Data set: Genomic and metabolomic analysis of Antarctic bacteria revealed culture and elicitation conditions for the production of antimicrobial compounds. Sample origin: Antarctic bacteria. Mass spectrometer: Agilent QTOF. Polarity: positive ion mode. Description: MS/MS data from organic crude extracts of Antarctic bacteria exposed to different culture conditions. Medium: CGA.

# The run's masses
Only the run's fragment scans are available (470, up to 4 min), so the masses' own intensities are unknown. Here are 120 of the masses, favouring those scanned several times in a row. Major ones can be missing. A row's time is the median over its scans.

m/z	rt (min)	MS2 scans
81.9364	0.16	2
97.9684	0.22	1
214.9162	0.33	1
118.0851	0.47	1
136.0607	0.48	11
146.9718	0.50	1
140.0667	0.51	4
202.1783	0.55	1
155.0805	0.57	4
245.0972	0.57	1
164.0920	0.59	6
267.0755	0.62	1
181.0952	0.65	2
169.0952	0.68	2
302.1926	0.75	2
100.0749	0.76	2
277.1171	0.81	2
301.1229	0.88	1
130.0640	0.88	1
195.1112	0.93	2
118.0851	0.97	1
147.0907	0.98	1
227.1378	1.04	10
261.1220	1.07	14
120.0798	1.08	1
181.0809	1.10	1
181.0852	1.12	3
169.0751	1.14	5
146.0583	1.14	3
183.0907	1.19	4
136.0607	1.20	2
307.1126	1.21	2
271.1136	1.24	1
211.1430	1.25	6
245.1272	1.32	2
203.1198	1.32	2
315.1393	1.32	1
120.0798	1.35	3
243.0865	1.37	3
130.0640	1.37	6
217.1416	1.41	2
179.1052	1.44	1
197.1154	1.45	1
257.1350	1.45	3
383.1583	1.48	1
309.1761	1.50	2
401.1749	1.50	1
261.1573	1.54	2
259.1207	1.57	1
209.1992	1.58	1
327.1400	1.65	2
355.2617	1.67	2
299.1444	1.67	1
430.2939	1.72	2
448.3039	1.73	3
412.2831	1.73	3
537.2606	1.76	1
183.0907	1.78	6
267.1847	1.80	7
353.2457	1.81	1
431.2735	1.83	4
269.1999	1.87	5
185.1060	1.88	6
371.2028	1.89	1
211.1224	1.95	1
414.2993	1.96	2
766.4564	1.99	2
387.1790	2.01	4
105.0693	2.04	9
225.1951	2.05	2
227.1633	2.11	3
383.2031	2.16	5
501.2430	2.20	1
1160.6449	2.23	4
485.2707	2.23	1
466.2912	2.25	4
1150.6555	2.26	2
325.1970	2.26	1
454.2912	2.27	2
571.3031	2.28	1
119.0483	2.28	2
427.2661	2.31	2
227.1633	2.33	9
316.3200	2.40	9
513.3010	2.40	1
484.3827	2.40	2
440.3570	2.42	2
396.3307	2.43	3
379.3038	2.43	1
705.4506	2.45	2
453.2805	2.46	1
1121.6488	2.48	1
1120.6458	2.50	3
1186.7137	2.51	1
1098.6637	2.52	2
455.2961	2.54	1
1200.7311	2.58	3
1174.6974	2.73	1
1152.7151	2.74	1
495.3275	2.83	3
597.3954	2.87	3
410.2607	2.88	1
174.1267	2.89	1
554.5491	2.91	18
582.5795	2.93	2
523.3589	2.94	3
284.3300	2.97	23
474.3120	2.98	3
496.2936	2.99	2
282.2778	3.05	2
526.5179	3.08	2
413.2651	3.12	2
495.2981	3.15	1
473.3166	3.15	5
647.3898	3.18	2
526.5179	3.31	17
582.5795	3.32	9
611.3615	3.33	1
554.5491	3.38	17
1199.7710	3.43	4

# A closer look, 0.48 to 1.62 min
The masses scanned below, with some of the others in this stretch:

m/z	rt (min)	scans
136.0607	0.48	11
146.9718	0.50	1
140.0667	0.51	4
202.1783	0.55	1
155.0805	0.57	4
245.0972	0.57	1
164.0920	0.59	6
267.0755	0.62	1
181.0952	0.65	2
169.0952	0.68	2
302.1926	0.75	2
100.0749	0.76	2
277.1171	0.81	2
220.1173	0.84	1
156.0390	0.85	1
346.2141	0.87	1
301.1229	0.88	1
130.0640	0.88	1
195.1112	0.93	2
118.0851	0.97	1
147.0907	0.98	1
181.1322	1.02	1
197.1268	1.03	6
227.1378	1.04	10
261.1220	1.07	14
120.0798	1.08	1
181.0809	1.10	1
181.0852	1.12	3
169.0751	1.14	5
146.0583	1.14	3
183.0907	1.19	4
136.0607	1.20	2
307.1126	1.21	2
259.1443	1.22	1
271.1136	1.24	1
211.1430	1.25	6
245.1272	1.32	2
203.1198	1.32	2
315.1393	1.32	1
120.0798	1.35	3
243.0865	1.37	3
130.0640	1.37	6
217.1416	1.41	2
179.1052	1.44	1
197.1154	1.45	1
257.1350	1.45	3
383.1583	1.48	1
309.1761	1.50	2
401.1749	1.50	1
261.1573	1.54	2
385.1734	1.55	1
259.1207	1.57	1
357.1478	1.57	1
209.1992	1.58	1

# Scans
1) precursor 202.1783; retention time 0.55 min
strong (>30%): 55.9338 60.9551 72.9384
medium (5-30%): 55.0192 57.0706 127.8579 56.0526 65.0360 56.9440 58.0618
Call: Ion formula C11H24NO2+; adduct and structure open. A better scan would help confirm this. Much of the strong signal is not assigned to this ion.

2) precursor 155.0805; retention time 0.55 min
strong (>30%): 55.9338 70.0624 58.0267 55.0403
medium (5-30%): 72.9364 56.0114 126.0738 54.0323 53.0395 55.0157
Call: Best ion formula, uncertain: C7H11N2O2+. Much of the strong signal is not assigned to this ion.

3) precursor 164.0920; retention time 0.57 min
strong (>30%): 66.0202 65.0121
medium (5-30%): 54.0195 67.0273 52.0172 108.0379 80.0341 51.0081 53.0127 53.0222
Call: [M+H]+ of C7H9N5, probably 6-dimethylaminopurine, CN(C)c1ncnc2nc[nH]c12. (p = 0.87).
Peaks:
  67.0273 C3H3N2+ (C4H7N3 lost)
  65.0121 C3HN2+ (C4H9N3 lost)
  53.0127 C2HN2+
  52.0172 C3H2N+
Possible structures for C7H9N5 [M+H]+ (probability):
  6-dimethylaminopurine, CN(C)c1ncnc2nc[nH]c12 (87%)
  other (13%)

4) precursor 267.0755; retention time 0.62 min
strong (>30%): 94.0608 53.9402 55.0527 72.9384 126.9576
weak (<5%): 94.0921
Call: Best ion formula, uncertain: C15H11N2O3+. A better scan would help confirm this. Much of the strong signal is not assigned to this ion.

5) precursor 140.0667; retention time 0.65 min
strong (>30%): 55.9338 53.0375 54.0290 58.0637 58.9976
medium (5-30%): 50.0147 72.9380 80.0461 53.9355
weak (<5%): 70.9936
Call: Ion formula C5H11NNaO2+; adduct and structure open. This ion alone may not settle the call. Much of the strong signal is not assigned to this ion.

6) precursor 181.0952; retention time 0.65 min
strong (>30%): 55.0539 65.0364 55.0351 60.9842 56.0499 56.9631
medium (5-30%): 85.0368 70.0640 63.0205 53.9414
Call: Ion formula C9H13N2O2+; adduct and structure open. A better scan would help confirm this. Much of the strong signal is not assigned to this ion.

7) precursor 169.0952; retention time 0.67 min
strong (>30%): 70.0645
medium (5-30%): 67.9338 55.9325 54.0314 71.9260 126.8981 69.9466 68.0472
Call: C8H13N2O2+; most likely C8H12N2O2 as [M+H]+. No structure assigned. A better scan would help confirm this. (p = 0.84).
Peaks:
  70.0645 C4H8N+ (C4H5NO2 lost)

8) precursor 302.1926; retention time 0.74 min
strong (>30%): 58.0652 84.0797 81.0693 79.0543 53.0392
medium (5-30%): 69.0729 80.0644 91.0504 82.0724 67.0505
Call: C15H28NO5+; most likely C15H27NO5 as [M+H]+. No structure assigned. (p = 0.78).
Peaks:
  84.0797 C5H10N+
  81.0693 C6H9+
  79.0543 C6H7+
  58.0652 C3H8N+
  53.0392 C4H5+
Possible structures for C15H27NO5 [M+H]+ (probability):
  CC1(C)CC(OC(=O)CCC(=O)O)CC(C)(C)N1CCO (11%)
  CC1(C)CC(O)CC(C)(C)N1CCOC(=O)CCC(=O)O (4%)
  other (85%)

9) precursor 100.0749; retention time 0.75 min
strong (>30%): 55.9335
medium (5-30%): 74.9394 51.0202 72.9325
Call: Ion formula C5H10NO+; adduct and structure open. A better scan would help confirm this. Much of the strong signal is not assigned to this ion.

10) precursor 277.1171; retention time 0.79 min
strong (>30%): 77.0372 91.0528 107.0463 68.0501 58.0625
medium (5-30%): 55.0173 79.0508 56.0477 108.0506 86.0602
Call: Tentatively cyclo(3-Hydroxy-Pro-Tyr), O=C1NC(Cc2ccc(O)cc2)C(=O)N2CC(O)CC12 or a related isomer (C14H16N2O4, [M+H]+). (p = 0.60).
Peaks:
  107.0463 C2H7N2O3+
  91.0528 C7H7+
  86.0602 C4H8NO+
  77.0372 C6H5+
  68.0501 C4H6N+
  56.0477 C3H6N+
  55.0173 C3H3O+

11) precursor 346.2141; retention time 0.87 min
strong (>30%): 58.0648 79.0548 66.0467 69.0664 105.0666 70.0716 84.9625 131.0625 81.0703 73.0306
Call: By mass alone: 81.0703 C6H9+, 79.0548 C6H7+, 58.0648 C3H8N+.

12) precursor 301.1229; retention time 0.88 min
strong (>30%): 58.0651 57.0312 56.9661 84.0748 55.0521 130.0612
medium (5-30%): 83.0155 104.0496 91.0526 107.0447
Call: By mass alone: 104.0496 C7H6N+, 58.0651 C3H8N+.

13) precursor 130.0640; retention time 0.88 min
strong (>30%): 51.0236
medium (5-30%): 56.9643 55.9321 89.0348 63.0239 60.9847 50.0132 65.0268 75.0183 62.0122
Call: C9H8N+; most likely C9H7N as [M+H]+. No structure assigned. Much of the strong signal is not assigned to this ion.

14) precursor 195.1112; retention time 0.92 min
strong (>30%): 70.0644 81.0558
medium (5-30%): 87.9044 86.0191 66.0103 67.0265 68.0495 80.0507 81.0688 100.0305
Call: Tentatively O=C1C2CCCN2C(=O)C2CCCN12 or a related isomer (C10H14N2O2, [M+H]+). A better scan would help confirm this. (p = 0.69).
Peaks:
  81.0688 C6H9+
  80.0507 C5H6N+
  70.0644 C4H8N+
  68.0495 C4H6N+

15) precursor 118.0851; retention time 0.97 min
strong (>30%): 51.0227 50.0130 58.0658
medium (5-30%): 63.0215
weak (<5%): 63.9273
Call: Best ion formula, uncertain: C5H12NO2+. (p = 0.67). Class: Carboxylic acids and derivatives.
Peaks:
  58.0658 C3H8N+ (C2H4O2 lost)
  51.0227 C4H3+

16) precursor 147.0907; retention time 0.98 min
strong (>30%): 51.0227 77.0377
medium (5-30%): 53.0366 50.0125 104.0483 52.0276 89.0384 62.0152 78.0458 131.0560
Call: [M+H]+ of C9H10N2; best candidate, uncertain: Dimethylbenzimidazole, Cc1cc2nc[nH]c2cc1C. (p = 0.51).
Peaks:
  104.0483 C7H6N+ (C2H5N lost)
  89.0384 C7H5+ (C2H6N2 lost)
  77.0377 C6H5+ (C3H6N2 lost)
  51.0227 C4H3+ (C5H8N2 lost)
Possible structures for C9H10N2 [M+H]+ (probability):
  Dimethylbenzimidazole, Cc1cc2nc[nH]c2cc1C (51%)
  1,3-Dimethylpyrrolo[1,2-a]pyrazine, Cc1cn2cccc2c(C)n1 (6%)
  3,4-Dimethylpyrrolo[1,2-a]pyrazine, Cc1ncc2cccn2c1C (5%)
  other (38%)

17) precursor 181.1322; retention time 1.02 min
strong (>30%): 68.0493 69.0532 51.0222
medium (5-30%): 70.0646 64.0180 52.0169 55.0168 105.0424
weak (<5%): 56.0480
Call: Best ion formula, uncertain: C10H17N2O+. (p = 0.68).
Peaks:
  70.0646 C4H8N+
  68.0493 C4H6N+
  64.0180 C4H2N+
  56.0480 C3H6N+
  55.0168 C3H3O+
  52.0169 C3H2N+
  51.0222 C4H3+
Possible structures for C10H16N2O [M+H]+ (probability):
  N-but-2-ynoxy-1-methylpiperidin-4-imine, CC#CCON=C1CCN(C)CC1 (11%)
  C#CCN1CC(C)C(=NO)CC1C (4%)
  4-amino-3-ethenylimino-2-methylhepta-4,6-dien-2-ol, C=CC=C(N)C(=NC=C)C(C)(C)O (4%)
  other (81%)

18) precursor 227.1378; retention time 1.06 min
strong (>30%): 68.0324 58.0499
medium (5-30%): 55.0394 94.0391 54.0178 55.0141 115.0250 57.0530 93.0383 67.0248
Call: Ion formula C11H19N2O3+; adduct and structure open. A better scan would help confirm this. Much of the strong signal is not assigned to this ion.

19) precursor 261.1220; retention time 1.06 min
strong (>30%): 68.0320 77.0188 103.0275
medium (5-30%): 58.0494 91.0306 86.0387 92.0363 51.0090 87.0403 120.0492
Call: Ion formula C14H17N2O3+; adduct and structure open. A better scan would help confirm this. Much of the strong signal is not assigned to this ion.

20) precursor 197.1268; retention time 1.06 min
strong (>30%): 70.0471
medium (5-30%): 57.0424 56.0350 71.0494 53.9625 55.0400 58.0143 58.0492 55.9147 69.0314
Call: Best ion formula, uncertain: C10H17N2O2+. A better scan would help confirm this. Much of the strong signal is not assigned to this ion.

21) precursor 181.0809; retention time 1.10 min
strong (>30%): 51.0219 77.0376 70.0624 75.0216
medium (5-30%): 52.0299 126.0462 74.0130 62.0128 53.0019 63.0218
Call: Unassigned.

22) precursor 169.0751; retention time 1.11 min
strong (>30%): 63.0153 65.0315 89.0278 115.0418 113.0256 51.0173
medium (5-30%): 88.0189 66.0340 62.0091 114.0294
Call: Ion formula C11H9N2+; adduct and structure open. A better scan would help confirm this. Much of the strong signal is not assigned to this ion.

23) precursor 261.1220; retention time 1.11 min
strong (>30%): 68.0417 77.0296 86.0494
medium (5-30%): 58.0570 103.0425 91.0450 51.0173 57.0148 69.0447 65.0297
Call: Best ion formula, uncertain: C14H17N2O3+. A better scan would help confirm this. Much of the strong signal is not assigned to this ion.

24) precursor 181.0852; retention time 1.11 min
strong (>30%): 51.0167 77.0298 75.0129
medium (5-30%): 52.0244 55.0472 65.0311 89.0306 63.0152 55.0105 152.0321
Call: Best ion formula, uncertain: C10H13O3+. Much of the strong signal is not assigned to this ion.

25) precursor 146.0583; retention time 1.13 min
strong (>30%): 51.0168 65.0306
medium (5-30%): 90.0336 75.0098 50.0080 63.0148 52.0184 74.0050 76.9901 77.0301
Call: Ion formula C9H8NO+; adduct and structure open. Much of the strong signal is not assigned to this ion.

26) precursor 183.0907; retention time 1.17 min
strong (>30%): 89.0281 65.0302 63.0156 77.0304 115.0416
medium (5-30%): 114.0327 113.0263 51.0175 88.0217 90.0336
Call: Best ion formula, uncertain: C12H11N2+. A better scan would help confirm this. Much of the strong signal is not assigned to this ion.

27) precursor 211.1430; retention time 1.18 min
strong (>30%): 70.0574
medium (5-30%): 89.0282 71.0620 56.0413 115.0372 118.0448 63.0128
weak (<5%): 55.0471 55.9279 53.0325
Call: Best ion formula, uncertain: C11H19N2O2+. A better scan would help confirm this. Much of the strong signal is not assigned to this ion.

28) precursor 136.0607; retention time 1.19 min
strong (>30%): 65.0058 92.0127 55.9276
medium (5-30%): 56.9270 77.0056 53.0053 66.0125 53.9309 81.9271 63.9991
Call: Best ion formula, uncertain: C5H6N5+. A better scan would help confirm this. Much of the strong signal is not assigned to this ion.

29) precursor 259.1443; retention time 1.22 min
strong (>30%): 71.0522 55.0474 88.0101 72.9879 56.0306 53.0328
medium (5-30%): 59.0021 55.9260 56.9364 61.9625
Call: Unknown.

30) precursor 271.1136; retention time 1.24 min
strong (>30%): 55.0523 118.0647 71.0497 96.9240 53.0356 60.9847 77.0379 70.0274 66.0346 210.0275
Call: By mass alone: 70.0274 C3H4NO+, 66.0346 C4H4N+.

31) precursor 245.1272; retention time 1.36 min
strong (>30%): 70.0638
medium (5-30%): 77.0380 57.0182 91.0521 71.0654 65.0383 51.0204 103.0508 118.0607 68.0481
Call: C14H17N2O2+; most likely C14H16N2O2 as [M+H]+. No structure assigned. A better scan would help confirm this. (p = 0.81).
Peaks:
  103.0508 C3H7N2O2+
  77.0380 C6H5+
  70.0638 C4H8N+
  68.0481 C4H6N+
  65.0383 C5H5+

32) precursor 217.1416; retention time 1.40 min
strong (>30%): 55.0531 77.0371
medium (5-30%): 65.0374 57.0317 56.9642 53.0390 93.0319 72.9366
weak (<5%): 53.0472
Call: Best ion formula, uncertain: C11H21O4+. (p = 0.70).
Peaks:
  93.0319 C6H5O+
  77.0371 C6H5+
  65.0374 C5H5+
  57.0317 C3H5O+
  55.0531 C4H7+
  53.0390 C4H5+

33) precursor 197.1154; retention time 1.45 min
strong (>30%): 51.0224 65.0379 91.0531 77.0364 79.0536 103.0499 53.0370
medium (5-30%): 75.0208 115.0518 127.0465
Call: C11H17O3+; most likely C11H16O3 as [M+H]+. No structure assigned. A better scan would help confirm this. (p = 0.74).
Peaks:
  91.0531 C7H7+
  79.0536 C6H7+
  65.0379 C5H5+
  53.0370 C4H5+
  51.0224 C4H3+

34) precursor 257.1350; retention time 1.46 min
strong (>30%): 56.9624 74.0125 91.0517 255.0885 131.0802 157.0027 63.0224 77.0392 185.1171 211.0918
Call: Precursor loses C2H6O to 211.0918. By mass alone: 77.0392 C6H5+.

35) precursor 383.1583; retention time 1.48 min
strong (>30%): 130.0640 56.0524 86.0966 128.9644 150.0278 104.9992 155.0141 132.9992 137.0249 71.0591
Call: By mass alone: 86.0966 C5H12N+, 71.0591 C3H7N2+.

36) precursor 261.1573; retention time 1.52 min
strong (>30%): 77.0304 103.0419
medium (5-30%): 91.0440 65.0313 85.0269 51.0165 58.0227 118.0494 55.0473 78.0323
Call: Best ion formula, uncertain: C15H21N2O2+. A better scan would help confirm this. Much of the strong signal is not assigned to this ion.

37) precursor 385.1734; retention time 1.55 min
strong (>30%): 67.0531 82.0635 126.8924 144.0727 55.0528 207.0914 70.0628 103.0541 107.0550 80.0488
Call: Best ion formula, uncertain: C21H25N2O5+. This ion alone may not settle the call.

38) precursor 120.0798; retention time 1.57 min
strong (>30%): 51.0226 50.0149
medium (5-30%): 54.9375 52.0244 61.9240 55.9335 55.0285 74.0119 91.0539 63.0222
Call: Ion formula C8H10N+; adduct and structure open. A better scan would help confirm this. (p = 0.98).
Peaks:
  91.0539 C7H7+ (CH3N lost)
  63.0222 C5H3+ (C3H7N lost)
  51.0226 C4H3+ (C4H7N lost)

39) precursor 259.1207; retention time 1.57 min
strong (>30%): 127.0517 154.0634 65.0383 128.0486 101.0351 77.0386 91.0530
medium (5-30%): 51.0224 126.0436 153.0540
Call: By mass alone: 77.0386 C6H5+.

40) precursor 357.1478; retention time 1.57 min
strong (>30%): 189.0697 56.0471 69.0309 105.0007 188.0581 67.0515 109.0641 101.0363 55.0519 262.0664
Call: Unassigned.

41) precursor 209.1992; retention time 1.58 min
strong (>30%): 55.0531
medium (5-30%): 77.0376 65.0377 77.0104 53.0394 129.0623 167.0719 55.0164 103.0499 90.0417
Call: Ion formula C13H25N2+; adduct and structure open. A better scan would help confirm this. (p = 0.94).
Peaks:
  77.0376 C6H5+
  65.0377 C5H5+
  55.0531 C4H7+
  53.0394 C4H5+
Possible structures for C13H24N2 [M+H]+ (probability):
  N,N'-dicyclohexylmethanimidamide, C(=NC1CCCCC1)NC1CCCCC1 (12%)
  other (88%)

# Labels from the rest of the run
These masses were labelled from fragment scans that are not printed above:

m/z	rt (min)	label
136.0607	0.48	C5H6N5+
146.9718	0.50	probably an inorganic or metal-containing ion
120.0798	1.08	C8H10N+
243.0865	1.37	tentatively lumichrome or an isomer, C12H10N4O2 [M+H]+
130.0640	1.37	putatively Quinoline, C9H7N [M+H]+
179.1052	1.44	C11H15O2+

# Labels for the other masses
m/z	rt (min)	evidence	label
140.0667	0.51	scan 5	probably C5H11NNaO2+ (the spectrum may be mixed)
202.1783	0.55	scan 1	probably C11H24NO2+ (the spectrum may be mixed)
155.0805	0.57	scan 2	tentatively C7H11N2O2+ (the spectrum may be mixed)
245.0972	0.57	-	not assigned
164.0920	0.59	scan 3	likely 6-dimethylaminopurine, C7H9N5 [M+H]+
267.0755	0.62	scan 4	tentatively C15H11N2O3+ (the spectrum may be mixed)
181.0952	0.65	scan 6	probably C9H13N2O2+ (the spectrum may be mixed)
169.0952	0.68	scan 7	probably C8H12N2O2 [M+H]+
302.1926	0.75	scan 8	probably C15H27NO5 [M+H]+
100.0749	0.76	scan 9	probably C5H10NO+ (the spectrum may be mixed)
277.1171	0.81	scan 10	tentatively cyclo(3-Hydroxy-Pro-Tyr) or an isomer, C14H16N2O4 [M+H]+
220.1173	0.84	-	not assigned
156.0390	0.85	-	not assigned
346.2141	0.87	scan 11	not assigned
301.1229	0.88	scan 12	not assigned
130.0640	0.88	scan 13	probably C9H7N [M+H]+ (the spectrum may be mixed)
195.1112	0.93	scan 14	tentatively O=C1C2CCCN2C(=O)C2CCCN12 or an isomer, C10H14N2O2 [M+H]+
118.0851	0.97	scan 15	tentatively C5H12NO2+
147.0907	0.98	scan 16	tentatively Dimethylbenzimidazole, C9H10N2 [M+H]+
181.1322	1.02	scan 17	tentatively C10H17N2O+
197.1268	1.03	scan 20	tentatively C10H17N2O2+ (the spectrum may be mixed)
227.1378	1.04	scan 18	probably C11H19N2O3+ (the spectrum may be mixed)
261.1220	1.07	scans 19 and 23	probably C14H17N2O3+ (the spectrum may be mixed)
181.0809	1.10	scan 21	not assigned
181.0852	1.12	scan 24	tentatively C10H13O3+ (the spectrum may be mixed)
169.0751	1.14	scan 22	probably C11H9N2+ (the spectrum may be mixed)
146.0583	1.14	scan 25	probably C9H8NO+ (the spectrum may be mixed)
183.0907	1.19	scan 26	tentatively C12H11N2+ (the spectrum may be mixed)
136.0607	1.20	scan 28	tentatively C5H6N5+ (the spectrum may be mixed)
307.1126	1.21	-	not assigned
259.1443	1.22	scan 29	not assigned
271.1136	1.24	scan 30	not assigned
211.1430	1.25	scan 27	tentatively C11H19N2O2+ (the spectrum may be mixed)
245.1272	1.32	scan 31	probably C14H16N2O2 [M+H]+
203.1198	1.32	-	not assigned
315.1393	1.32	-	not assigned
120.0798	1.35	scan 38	probably C8H10N+
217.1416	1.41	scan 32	tentatively C11H21O4+
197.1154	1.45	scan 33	probably C11H16O3 [M+H]+
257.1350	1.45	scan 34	not assigned
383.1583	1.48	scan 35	not assigned
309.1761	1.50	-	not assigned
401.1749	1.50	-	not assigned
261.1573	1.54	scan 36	tentatively C15H21N2O2+ (the spectrum may be mixed)
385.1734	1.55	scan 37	tentatively C21H25N2O5+
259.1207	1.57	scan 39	not assigned
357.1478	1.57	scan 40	not assigned
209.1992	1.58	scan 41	probably C13H25N2+